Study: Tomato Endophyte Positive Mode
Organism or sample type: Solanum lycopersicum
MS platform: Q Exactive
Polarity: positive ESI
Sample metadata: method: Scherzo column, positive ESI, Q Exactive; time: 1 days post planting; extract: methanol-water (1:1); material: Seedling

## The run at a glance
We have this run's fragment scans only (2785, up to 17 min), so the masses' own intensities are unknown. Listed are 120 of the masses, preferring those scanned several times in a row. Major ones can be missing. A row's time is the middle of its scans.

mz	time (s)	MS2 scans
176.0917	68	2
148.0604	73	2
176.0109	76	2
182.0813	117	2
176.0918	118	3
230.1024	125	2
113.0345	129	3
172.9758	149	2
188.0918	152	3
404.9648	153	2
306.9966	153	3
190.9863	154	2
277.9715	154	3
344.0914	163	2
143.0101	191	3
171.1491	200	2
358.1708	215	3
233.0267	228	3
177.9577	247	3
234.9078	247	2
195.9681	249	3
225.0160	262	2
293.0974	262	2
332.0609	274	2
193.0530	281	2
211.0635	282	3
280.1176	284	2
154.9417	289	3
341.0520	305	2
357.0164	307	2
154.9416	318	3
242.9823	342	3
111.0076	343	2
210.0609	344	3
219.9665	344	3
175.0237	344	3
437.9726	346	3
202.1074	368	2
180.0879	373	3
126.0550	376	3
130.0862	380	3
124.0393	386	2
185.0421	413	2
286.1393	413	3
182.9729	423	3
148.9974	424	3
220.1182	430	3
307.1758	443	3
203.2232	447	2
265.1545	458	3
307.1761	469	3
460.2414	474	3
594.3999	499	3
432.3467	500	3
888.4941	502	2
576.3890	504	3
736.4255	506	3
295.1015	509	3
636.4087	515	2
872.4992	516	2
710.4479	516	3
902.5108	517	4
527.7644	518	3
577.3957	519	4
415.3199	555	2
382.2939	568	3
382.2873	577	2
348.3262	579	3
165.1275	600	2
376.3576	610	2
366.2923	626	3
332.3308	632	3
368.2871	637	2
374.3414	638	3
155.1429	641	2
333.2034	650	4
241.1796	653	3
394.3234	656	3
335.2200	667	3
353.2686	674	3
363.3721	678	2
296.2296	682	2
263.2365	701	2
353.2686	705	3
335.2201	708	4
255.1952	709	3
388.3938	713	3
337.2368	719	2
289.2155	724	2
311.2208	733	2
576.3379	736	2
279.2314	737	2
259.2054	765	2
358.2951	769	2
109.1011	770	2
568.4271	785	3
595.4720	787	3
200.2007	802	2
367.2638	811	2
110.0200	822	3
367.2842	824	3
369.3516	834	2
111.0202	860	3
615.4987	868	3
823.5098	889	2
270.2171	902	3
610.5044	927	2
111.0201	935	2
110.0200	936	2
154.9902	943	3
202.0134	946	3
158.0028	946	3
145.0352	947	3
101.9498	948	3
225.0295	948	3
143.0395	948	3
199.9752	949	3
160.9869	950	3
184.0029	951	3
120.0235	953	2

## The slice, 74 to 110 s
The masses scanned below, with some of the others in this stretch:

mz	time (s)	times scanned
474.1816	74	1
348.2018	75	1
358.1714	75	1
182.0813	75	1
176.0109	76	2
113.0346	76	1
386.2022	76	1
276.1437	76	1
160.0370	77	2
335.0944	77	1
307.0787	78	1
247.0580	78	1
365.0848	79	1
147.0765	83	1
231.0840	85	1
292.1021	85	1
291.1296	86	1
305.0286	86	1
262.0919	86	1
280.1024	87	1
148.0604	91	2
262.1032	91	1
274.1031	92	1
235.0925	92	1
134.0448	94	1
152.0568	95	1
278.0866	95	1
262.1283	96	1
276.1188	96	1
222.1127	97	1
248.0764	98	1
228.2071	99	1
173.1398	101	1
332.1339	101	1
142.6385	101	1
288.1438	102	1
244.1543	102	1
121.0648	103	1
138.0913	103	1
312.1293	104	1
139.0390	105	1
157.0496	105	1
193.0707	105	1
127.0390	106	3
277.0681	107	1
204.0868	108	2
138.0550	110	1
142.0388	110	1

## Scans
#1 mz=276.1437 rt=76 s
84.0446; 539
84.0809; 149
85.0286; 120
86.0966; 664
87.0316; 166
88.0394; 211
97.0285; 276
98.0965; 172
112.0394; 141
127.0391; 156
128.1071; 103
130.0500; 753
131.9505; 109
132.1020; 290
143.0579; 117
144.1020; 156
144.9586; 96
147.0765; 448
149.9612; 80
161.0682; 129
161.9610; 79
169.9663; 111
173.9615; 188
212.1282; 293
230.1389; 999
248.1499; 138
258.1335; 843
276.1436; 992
Composition C12H22NO6+; not identified further. (p = 0.98). Likely class: Carboxylic acids and derivatives.
Annotated peaks:
- 84.0446 = C4H6NO+
- 84.0809 = C5H10N+
- 85.0286 = C4H5O2+
- 86.0966 = C5H12N+
- 88.0394 = C3H6NO2+
- 97.0285 = C5H5O2+
- 98.0965 = C6H12N+
- 112.0394 = C5H6NO2+
- 127.0391 = C6H7O3+
- 128.1071 = C7H14NO+
- 130.0500 = C5H8NO3+
- 132.1020 = C6H14NO2+
- 144.1020 = C7H14NO2+
- 212.1282 = C11H18NO3+ (loss of CH2O2 + H2O)
- 230.1389 = C11H20NO4+ (loss of CH2O2)
- 248.1499 = C11H22NO5+ (loss of CO)
- 258.1335 = C12H20NO5+ (loss of H2O)
- 276.1436 = C12H22NO6+ (precursor)

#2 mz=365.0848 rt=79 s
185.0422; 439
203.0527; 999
[M+Na]+ of C15H18O9; a weak lead is Caffeic acid hexoside, O=C(C=Cc1ccc(O)c(O)c1)OC1OC(CO)C(O)C(O)C1O or something close to it. (p = 0.52).
Annotated peaks:
- 185.0422 = C6H10NaO5+
- 203.0527 = C6H12NaO6+
Possible structures for C15H18O9 [M+Na]+ (probability):
- Caffeic acid hexoside, O=C(C=Cc1ccc(O)c(O)c1)OC1OC(CO)C(O)C(O)C1O 22%
- none of these 78%

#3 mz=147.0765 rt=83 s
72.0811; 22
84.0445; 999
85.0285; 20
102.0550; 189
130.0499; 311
Putatively Glutamine (C5H10N2O3, [M+H]+): OC(=N)CCC(N)C(=O)O. Belongs to Organic acids and derivatives > Carboxylic acids and derivatives.
Annotated peaks:
- 84.0445 = C4H6NO+ (loss of CH5NO2)
- 85.0285 = C4H5O2+ (loss of CH6N2O)
- 102.0550 = C4H8NO2+ (loss of CH3NO)
- 130.0499 = C5H8NO3+ (loss of NH3)

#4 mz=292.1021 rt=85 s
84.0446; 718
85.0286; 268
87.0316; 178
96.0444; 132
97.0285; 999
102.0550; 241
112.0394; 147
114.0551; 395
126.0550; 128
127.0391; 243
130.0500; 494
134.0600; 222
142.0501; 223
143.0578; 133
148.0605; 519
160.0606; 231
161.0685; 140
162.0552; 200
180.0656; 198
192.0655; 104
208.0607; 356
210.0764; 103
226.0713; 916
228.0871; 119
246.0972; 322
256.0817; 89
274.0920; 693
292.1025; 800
Composition C11H18NO8+; not identified further. (p = 1.00). Likely class: Carboxylic acids and derivatives.
Annotated peaks:
- 84.0446 = C4H6NO+
- 85.0286 = C4H5O2+
- 96.0444 = C5H6NO+
- 97.0285 = C5H5O2+
- 102.0550 = C4H8NO2+
- 112.0394 = C5H6NO2+
- 114.0551 = C5H8NO2+
- 126.0550 = C6H8NO2+
- 127.0391 = C6H7O3+
- 130.0500 = C5H8NO3+
- 134.0600 = C8H8NO+
- 142.0501 = C6H8NO3+
- 148.0605 = C5H10NO4+
- 160.0606 = C6H10NO4+
- 162.0552 = C9H8NO2+
- 180.0656 = C9H10NO3+
- 192.0655 = C10H10NO3+
- 208.0607 = C10H10NO4+
- 210.0764 = C10H12NO4+
- 226.0713 = C10H12NO5+
- 228.0871 = C10H14NO5+ (loss of CH2O2 + H2O)
- 246.0972 = C10H16NO6+ (loss of CH2O2)
- 256.0817 = C11H14NO6+ (loss of 2 H2O)
- 274.0920 = C11H16NO7+ (loss of H2O)
- 292.1025 = C11H18NO8+ (precursor)

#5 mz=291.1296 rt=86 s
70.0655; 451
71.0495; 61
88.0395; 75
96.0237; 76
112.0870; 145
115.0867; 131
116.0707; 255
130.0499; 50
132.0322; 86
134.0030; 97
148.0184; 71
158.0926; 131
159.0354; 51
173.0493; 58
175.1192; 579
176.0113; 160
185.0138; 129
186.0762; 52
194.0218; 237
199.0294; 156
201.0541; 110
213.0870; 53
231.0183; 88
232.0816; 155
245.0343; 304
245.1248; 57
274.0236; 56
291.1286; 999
Ion C10H19N4O6+, likely [M+H]+ of C10H18N4O6; structure open. (p = 0.95). Likely class: Carboxylic acids and derivatives.
Annotated peaks:
- 70.0655 = C4H8N+
- 71.0495 = C4H7O+
- 88.0395 = C3H6NO2+
- 112.0870 = C5H10N3+
- 115.0867 = C5H11N2O+
- 116.0707 = C5H10NO2+
- 130.0499 = C5H8NO3+
- 132.0322 = C7H4N2O+•
- 158.0926 = C6H12N3O2+
- 175.1192 = C6H15N4O2+
- 186.0762 = C8H12NO4+
- 201.0541 = C10H7N3O2+•
- 213.0870 = C9H13N2O4+ (loss of CH6N2O2)
- 232.0816 = C9H14NO6+ (loss of CH5N3)
- 245.1248 = C9H17N4O4+ (loss of CH2O2)
- 291.1286 = C10H19N4O6+ (precursor)
Possible structures for C10H18N4O6 [M+H]+ (probability):
- N=C(N)NCCCC(NC(=O)CC(O)C(=O)O)C(=O)O 11%
- Argininosuccinic acid, N=C(NCCCC(N)C(=O)O)NC(CC(=O)O)C(=O)O 6%
- none of these 83%

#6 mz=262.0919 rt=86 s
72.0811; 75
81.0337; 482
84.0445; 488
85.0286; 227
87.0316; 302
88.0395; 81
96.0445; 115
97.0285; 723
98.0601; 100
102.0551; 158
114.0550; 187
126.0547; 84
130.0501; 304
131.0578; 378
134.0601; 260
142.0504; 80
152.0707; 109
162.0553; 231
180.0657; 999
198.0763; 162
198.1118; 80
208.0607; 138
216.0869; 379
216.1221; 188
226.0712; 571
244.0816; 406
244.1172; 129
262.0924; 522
Composition C10H16NO7+; not identified further. (p = 0.94).
Annotated peaks:
- 72.0811 = C4H10N+
- 81.0337 = C5H5O+
- 84.0445 = C4H6NO+
- 85.0286 = C4H5O2+
- 88.0395 = C3H6NO2+
- 96.0445 = C5H6NO+
- 97.0285 = C5H5O2+
- 98.0601 = C5H8NO+
- 102.0551 = C4H8NO2+
- 114.0550 = C5H8NO2+
- 126.0547 = C6H8NO2+
- 130.0501 = C5H8NO3+
- 134.0601 = C8H8NO+
- 142.0504 = C6H8NO3+
- 152.0707 = C8H10NO2+
- 162.0553 = C9H8NO2+
- 180.0657 = C9H10NO3+
- 198.0763 = C9H12NO4+ (loss of CH2O2 + H2O)
- 208.0607 = C10H10NO4+ (loss of 3 H2O)
- 216.0869 = C9H14NO5+ (loss of CH2O2)
- 226.0712 = C10H12NO5+ (loss of 2 H2O)
- 244.0816 = C10H14NO6+ (loss of H2O)
- 262.0924 = C10H16NO7+ (precursor)

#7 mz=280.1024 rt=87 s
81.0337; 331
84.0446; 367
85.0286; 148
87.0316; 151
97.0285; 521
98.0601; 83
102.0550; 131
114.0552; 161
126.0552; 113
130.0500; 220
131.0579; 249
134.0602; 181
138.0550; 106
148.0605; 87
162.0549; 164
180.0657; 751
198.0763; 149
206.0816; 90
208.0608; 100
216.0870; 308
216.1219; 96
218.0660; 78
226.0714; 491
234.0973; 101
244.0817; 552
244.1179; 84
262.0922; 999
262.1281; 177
Ion C10H18NO8+, likely [M+H]+ of C10H17NO8; structure open. (p = 0.98). Likely class: Carboxylic acids and derivatives.
Annotated peaks:
- 81.0337 = C5H5O+
- 84.0446 = C4H6NO+
- 85.0286 = C4H5O2+
- 97.0285 = C5H5O2+
- 98.0601 = C5H8NO+
- 102.0550 = C4H8NO2+
- 114.0552 = C5H8NO2+
- 126.0552 = C6H8NO2+
- 130.0500 = C5H8NO3+
- 134.0602 = C8H8NO+
- 138.0550 = C7H8NO2+
- 148.0605 = C5H10NO4+
- 162.0549 = C9H8NO2+
- 180.0657 = C9H10NO3+
- 198.0763 = C9H12NO4+
- 208.0608 = C10H10NO4+
- 216.0870 = C9H14NO5+ (loss of CH2O2 + H2O)
- 218.0660 = C8H12NO6+ (loss of C2H6O2)
- 226.0714 = C10H12NO5+ (loss of 3 H2O)
- 234.0973 = C9H16NO6+ (loss of CH2O2)
- 244.0817 = C10H14NO6+ (loss of 2 H2O)
- 262.0922 = C10H16NO7+ (loss of H2O)
Possible structures for C10H17NO8 [M+H]+ (probability):
- O=C(O)CCC(NCC1(O)OCC(O)C1O)C(=O)O (in silico) 7%
- O=C(O)CCC(NCC(=O)C(O)C(O)CO)C(=O)O (in silico) 4%
- NC(CCC(=O)O)C(=O)OCC1OC(O)C(O)C1O 4%
- none of these 85%

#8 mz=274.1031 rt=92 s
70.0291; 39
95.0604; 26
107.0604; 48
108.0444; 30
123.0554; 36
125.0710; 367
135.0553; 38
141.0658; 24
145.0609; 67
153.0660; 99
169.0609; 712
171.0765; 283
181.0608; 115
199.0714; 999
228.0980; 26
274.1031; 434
Ion C10H16N3O6+, likely [M+H]+ of C10H15N3O6; structure open. (p = 0.86). Likely class: Carboxylic acids and derivatives.
Annotated peaks:
- 107.0604 = C6H7N2+
- 125.0710 = C6H9N2O+
- 145.0609 = C5H9N2O3+
- 153.0660 = C7H9N2O2+
- 169.0609 = C7H9N2O3+
- 171.0765 = C7H11N2O3+
- 181.0608 = C8H9N2O3+ (loss of C2H7NO3)
- 199.0714 = C8H11N2O4+ (loss of C2H5NO2)
- 274.1031 = C10H16N3O6+ (precursor)

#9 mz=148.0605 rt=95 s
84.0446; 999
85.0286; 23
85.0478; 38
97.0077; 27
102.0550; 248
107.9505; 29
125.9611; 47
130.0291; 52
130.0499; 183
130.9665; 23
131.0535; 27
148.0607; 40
Putatively glutamic acid (C5H9NO4, [M+H]+): NC(CCC(=O)O)C(=O)O. (Organic acids and derivatives > Carboxylic acids and derivatives).
Annotated peaks:
- 84.0446 = C4H6NO+ (loss of CH2O2 + H2O)
- 85.0286 = C4H5O2+ (loss of CH5NO2)
- 102.0550 = C4H8NO2+ (loss of CH2O2)
- 130.0499 = C5H8NO3+ (loss of H2O)
- 148.0607 = C5H10NO4+ (precursor)

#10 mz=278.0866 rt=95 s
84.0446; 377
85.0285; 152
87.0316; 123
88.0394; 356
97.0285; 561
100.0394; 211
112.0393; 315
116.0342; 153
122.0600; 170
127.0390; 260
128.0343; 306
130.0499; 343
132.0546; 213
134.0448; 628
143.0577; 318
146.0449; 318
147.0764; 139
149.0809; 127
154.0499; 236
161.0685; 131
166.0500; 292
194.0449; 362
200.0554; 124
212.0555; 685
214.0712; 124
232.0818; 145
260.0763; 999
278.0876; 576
Composition C10H16NO8+; not identified further. (p = 0.98). Likely class: Carboxylic acids and derivatives.
Annotated peaks:
- 84.0446 = C4H6NO+
- 85.0285 = C4H5O2+
- 88.0394 = C3H6NO2+
- 97.0285 = C5H5O2+
- 100.0394 = C4H6NO2+
- 112.0393 = C5H6NO2+
- 116.0342 = C4H6NO3+
- 122.0600 = C7H8NO+
- 127.0390 = C6H7O3+
- 128.0343 = C5H6NO3+
- 130.0499 = C5H8NO3+
- 134.0448 = C4H8NO4+
- 146.0449 = C5H8NO4+
- 149.0809 = C6H13O4+
- 154.0499 = C7H8NO3+
- 166.0500 = C8H8NO3+
- 194.0449 = C9H8NO4+
- 200.0554 = C8H10NO5+ (loss of C2H6O3)
- 212.0555 = C9H10NO5+
- 214.0712 = C9H12NO5+ (loss of CH2O2 + H2O)
- 232.0818 = C9H14NO6+ (loss of CH2O2)
- 260.0763 = C10H14NO7+ (loss of H2O)
- 278.0876 = C10H16NO8+ (precursor)

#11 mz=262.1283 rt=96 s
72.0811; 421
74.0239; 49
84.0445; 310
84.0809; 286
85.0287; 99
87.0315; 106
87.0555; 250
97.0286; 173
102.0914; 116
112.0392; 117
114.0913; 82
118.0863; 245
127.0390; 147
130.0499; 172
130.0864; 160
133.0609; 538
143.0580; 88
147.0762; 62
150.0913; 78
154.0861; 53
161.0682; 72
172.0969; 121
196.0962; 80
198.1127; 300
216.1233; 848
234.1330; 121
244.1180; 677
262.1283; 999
Composition C11H20NO6+; not identified further. (p = 1.00). Likely class: Carboxylic acids and derivatives.
Annotated peaks:
- 72.0811 = C4H10N+
- 74.0239 = C2H4NO2+
- 84.0445 = C4H6NO+
- 84.0809 = C5H10N+
- 85.0287 = C4H5O2+
- 97.0286 = C5H5O2+
- 102.0914 = C5H12NO+
- 112.0392 = C5H6NO2+
- 114.0913 = C6H12NO+
- 118.0863 = C5H12NO2+
- 127.0390 = C6H7O3+
- 130.0499 = C5H8NO3+
- 130.0864 = C6H12NO2+
- 150.0913 = C9H12NO+
- 154.0861 = C8H12NO2+
- 172.0969 = C8H14NO3+ (loss of C3H6O3)
- 196.0962 = C10H14NO3+
- 198.1127 = C10H16NO3+ (loss of CH2O2 + H2O)
- 216.1233 = C10H18NO4+ (loss of CH2O2)
- 234.1330 = C10H20NO5+ (loss of CO)
- 244.1180 = C11H18NO5+ (loss of H2O)
- 262.1283 = C11H20NO6+ (precursor)
Possible structures for C11H21NO7 [M+H-H2O]+ (probability):
- N-(1-Deoxy-1-fructosyl)valine, CC(C)C(NCC1(O)OC(CO)C(O)C1O)C(=O)O 15%
- CC(C)C(NCC(=O)C(O)C(O)C(O)CO)C(=O)O 10%
- N-(1-deoxy-fructopyranos-1-yl)-valine betaine, CC(C)C(NCC1(O)OCC(O)C(O)C1O)C(=O)O 4%
- none of these 71%

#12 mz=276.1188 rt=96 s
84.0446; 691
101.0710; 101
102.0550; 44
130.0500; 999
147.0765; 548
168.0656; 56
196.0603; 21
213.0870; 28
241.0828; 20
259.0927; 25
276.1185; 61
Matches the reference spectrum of gamma-Glutamylglutamine. Formula C10H17N3O6, ion [M+H]+, structure N=C(O)CCC(N=C(O)CCC(N)C(=O)O)C(=O)O. The spectrum does not separate it from Glu-Gln (NC(=O)CCC(NC(=O)C(N)CCC(=O)O)C(=O)O). Class: Organic acids and derivatives > Carboxylic acids and derivatives.
Annotated peaks:
- 84.0446 = C4H6NO+
- 101.0710 = C4H9N2O+
- 102.0550 = C4H8NO2+
- 130.0500 = C5H8NO3+
- 147.0765 = C5H11N2O3+
- 168.0656 = C8H10NO3+
- 196.0603 = C9H10NO4+
- 213.0870 = C9H13N2O4+ (loss of CH5NO2)
- 241.0828 = C10H13N2O5+ (loss of H2O + NH3)
- 259.0927 = C10H15N2O6+ (loss of NH3)
- 276.1185 = C10H18N3O6+ (precursor)

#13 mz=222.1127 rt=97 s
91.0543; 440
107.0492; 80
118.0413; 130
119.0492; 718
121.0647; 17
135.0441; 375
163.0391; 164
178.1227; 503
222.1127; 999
Composition C12H16NO3+; not identified further. (p = 1.00).
Annotated peaks:
- 91.0543 = C7H7+
- 107.0492 = C7H7O+
- 118.0413 = C8H6O+•
- 119.0492 = C8H7O+
- 135.0441 = C8H7O2+ (loss of C4H9NO)
- 163.0391 = C9H7O3+ (loss of C3H9N)
- 178.1227 = C11H16NO+ (loss of CO2)
- 222.1127 = C12H16NO3+ (precursor)

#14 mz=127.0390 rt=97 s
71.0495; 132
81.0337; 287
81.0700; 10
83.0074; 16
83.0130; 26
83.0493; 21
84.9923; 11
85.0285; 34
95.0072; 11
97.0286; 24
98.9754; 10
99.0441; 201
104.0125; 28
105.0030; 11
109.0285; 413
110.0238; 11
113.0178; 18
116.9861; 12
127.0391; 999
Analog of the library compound (Cc1cc(O)c(C)o1); mass difference +13.9793, +O -H2. Likely C6H6O3, observed as [M+H]+. Treat the relationship as a lead only.
Annotated peaks:
- 71.0495 = C4H7O+ (loss of C2O2)
- 81.0337 = C5H5O+ (loss of CH2O2)
- 83.0130 = C4H3O2+ (loss of C2H4O)
- 84.9923 = C3HO3+ (loss of C3H6)
- 85.0285 = C4H5O2+ (loss of C2H2O)
- 99.0441 = C5H7O2+ (loss of CO)
- 109.0285 = C6H5O2+ (loss of H2O)
- 127.0391 = C6H7O3+ (precursor)

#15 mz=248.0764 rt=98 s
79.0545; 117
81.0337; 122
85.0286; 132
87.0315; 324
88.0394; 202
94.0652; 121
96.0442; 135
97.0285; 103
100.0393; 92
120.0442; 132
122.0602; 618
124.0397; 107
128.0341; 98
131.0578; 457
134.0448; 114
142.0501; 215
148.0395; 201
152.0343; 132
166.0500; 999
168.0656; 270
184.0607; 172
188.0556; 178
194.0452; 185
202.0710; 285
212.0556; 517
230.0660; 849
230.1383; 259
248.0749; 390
Ion C9H14NO7+, likely [M+H]+ of C9H13NO7; structure open. (p = 0.73).
Annotated peaks:
- 79.0545 = C6H7+
- 81.0337 = C5H5O+
- 85.0286 = C4H5O2+
- 88.0394 = C3H6NO2+
- 94.0652 = C6H8N+
- 96.0442 = C5H6NO+
- 97.0285 = C5H5O2+
- 100.0393 = C4H6NO2+
- 120.0442 = C7H6NO+
- 122.0602 = C7H8NO+
- 124.0397 = C6H6NO2+
- 128.0341 = C5H6NO3+
- 134.0448 = C4H8NO4+
- 142.0501 = C6H8NO3+
- 148.0395 = C8H6NO2+
- 152.0343 = C7H6NO3+
- 166.0500 = C8H8NO3+
- 168.0656 = C8H10NO3+ (loss of CH4O4)
- 184.0607 = C8H10NO4+ (loss of CH2O2 + H2O)
- 188.0556 = C7H10NO5+ (loss of C2H4O2)
- 194.0452 = C9H8NO4+ (loss of 3 H2O)
- 202.0710 = C8H12NO5+ (loss of CH2O2)
- 212.0556 = C9H10NO5+ (loss of 2 H2O)
- 230.0660 = C9H12NO6+ (loss of H2O)
- 248.0749 = C9H14NO7+ (precursor)

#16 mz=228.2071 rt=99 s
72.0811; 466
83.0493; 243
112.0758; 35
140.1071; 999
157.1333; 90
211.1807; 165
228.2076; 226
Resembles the [M+H]+ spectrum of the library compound (CCCC(=O)NCCCCNCCCN, m/z 216.2070); the precursor differs by +C. So [M+H]+ of C12H25N3O. The formula is firmer than the structure.
Annotated peaks:
- 72.0811 = C4H10N+
- 83.0493 = C5H7O+
- 112.0758 = C6H10NO+
- 140.1071 = C8H14NO+ (loss of C4H12N2)
- 157.1333 = C8H17N2O+ (loss of C4H9N)
- 211.1807 = C12H23N2O+ (loss of NH3)
- 228.2076 = C12H26N3O+ (precursor)

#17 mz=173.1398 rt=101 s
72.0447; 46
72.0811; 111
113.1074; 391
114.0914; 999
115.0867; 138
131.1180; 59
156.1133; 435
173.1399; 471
Level 2: Acetylagmatine | C7H16N4O | [M+H]+ | CC(=O)NCCCCN=C(N)N.
Annotated peaks:
- 113.1074 = C6H13N2+ (loss of CH4N2O)
- 114.0914 = C6H12NO+ (*CCCCNC(C)=O)
- 115.0867 = C5H11N2O+ (loss of C2H6N2)
- 131.1180 = C6H15N2O+ (loss of CH2N2)
- 156.1133 = C7H14N3O+ (loss of NH3)
- 173.1399 = C7H17N4O+ (precursor)

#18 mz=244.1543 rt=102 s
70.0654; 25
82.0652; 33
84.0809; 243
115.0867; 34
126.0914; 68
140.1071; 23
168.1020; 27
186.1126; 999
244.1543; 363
Composition C12H22NO4+; not identified further. (p = 1.00).
Annotated peaks:
- 84.0809 = C5H10N+
- 126.0914 = C7H12NO+
- 186.1126 = C9H16NO3+ (loss of C3H6O)
- 244.1543 = C12H22NO4+ (precursor)

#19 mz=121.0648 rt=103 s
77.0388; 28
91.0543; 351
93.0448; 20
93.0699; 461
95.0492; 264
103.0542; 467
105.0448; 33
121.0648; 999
Composition C8H9O+; not identified further. (p = 1.00).
Annotated peaks:
- 77.0388 = C6H5+ (loss of C2H4O)
- 91.0543 = C7H7+ (loss of CH2O)
- 93.0699 = C7H9+ (loss of CO)
- 95.0492 = C6H7O+ (loss of C2H2)
- 103.0542 = C8H7+ (loss of H2O)
- 121.0648 = C8H9O+ (precursor)

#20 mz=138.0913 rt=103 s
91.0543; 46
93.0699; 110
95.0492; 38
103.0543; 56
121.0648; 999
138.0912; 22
Composition C8H12NO+; not identified further. (p = 1.00). Likely class: Benzene and substituted derivatives.
Annotated peaks:
- 91.0543 = C7H7+ (loss of CH5NO)
- 93.0699 = C7H9+ (loss of CH3NO)
- 103.0543 = C8H7+ (loss of H2O + NH3)
- 121.0648 = C8H9O+ (loss of NH3)
- 138.0912 = C8H12NO+ (precursor)

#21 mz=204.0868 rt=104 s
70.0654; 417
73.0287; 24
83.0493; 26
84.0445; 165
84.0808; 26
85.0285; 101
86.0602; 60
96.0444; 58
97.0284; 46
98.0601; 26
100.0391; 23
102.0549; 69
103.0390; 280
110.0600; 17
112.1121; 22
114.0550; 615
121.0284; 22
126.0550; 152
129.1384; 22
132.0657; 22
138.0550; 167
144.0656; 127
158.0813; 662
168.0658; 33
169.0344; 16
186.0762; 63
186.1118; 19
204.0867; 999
Composition C8H14NO5+; not identified further. (p = 1.00). Likely class: Carboxylic acids and derivatives.
Annotated peaks:
- 70.0654 = C4H8N+
- 84.0445 = C4H6NO+
- 85.0285 = C4H5O2+
- 86.0602 = C4H8NO+
- 96.0444 = C5H6NO+
- 97.0284 = C5H5O2+
- 102.0549 = C4H8NO2+
- 103.0390 = C4H7O3+
- 114.0550 = C5H8NO2+ (loss of C3H6O3)
- 126.0550 = C6H8NO2+ (loss of C2H6O3)
- 138.0550 = C7H8NO2+
- 144.0656 = C6H10NO3+ (loss of C2H4O2)
- 158.0813 = C7H12NO3+ (loss of CH2O2)
- 168.0658 = C8H10NO3+ (loss of 2 H2O)
- 186.0762 = C8H12NO4+ (loss of H2O)
- 204.0867 = C8H14NO5+ (precursor)
Possible structures for C8H13NO5 [M+H]+ (probability):
- 1-(3-carboxy-3-hydroxypropyl)azetidine-2-carboxylic acid, O=C(O)C(O)CCN1CCC1C(=O)O 36%
- none of these 64%

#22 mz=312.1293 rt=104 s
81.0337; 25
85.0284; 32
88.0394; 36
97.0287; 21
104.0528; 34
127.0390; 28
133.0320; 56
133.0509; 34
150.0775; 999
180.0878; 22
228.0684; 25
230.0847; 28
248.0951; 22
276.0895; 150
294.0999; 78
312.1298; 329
Ion C12H18N5O5+, likely [M+H]+ of C12H17N5O5; structure open. (p = 0.93).
Annotated peaks:
- 150.0775 = C6H8N5+
- 312.1298 = C12H18N5O5+ (precursor)

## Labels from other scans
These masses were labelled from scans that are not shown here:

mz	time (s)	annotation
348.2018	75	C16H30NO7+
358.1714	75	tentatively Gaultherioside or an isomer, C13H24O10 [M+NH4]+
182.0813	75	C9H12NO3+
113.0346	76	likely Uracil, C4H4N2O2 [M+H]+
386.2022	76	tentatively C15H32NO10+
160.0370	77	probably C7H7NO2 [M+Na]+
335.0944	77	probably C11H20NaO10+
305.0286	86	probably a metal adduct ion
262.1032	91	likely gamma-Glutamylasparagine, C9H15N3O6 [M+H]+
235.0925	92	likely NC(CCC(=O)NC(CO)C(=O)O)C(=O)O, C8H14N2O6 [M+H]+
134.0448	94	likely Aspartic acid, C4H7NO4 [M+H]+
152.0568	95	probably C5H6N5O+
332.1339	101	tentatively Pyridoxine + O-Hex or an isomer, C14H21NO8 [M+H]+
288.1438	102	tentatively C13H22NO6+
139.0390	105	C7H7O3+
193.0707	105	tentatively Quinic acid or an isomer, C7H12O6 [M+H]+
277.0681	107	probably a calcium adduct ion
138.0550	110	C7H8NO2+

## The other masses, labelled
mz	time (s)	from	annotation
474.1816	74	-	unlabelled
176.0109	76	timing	probably [M+K]+ of the molecule that gives 160.0370 (C7H7NO2)
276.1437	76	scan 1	C12H22NO6+
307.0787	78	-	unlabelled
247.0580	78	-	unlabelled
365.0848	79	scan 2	tentatively Caffeic acid hexoside or an isomer, C15H18O9 [M+Na]+
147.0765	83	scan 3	putatively Glutamine, C5H10N2O3 [M+H]+
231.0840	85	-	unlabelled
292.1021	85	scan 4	C11H18NO8+
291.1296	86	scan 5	probably C10H18N4O6 [M+H]+
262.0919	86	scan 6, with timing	probably [M+H-H2O]+ of the molecule that gives 280.1024 (C10H17NO8)
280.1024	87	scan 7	probably C10H17NO8 [M+H]+
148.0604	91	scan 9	putatively glutamic acid, C5H9NO4 [M+H]+
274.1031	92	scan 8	probably C10H15N3O6 [M+H]+
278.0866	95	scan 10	C10H16NO8+
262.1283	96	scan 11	C11H20NO6+
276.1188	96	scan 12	putatively gamma-Glutamylglutamine or an isomer, C10H17N3O6 [M+H]+
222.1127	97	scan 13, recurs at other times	C12H16NO3+ (perhaps background, or a peak's tail)
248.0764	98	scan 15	probably C9H13NO7 [M+H]+
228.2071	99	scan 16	probably C12H25N3O [M+H]+
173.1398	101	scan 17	putatively Acetylagmatine, C7H16N4O [M+H]+
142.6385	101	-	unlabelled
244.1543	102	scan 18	C12H22NO4+
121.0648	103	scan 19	C8H9O+
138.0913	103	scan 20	C8H12NO+
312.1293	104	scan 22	probably C12H17N5O5 [M+H]+
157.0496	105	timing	probably [M+H-2H2O]+ of the molecule that gives 193.0707 (tentatively Quinic acid or an isomer)
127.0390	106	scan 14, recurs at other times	probably C6H6O3 [M+H]+ (perhaps background, or a peak's tail)
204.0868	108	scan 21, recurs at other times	C8H14NO5+ (perhaps background, or a peak's tail)
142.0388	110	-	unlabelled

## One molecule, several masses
- At 77 s, 2 masses probably come from one molecule, C7H7NO2: 160.0370 [M+Na]+ and 176.0109 [M+K]+.
- At 87 s, 2 masses probably come from one molecule, C10H17NO8: 280.1024 [M+H]+ and 262.0919 [M+H-H2O]+.
- At 105 s, 2 masses probably come from one molecule, tentatively Quinic acid or an isomer (C7H12O6): 193.0707 [M+H]+ and 157.0496 [M+H-2H2O]+.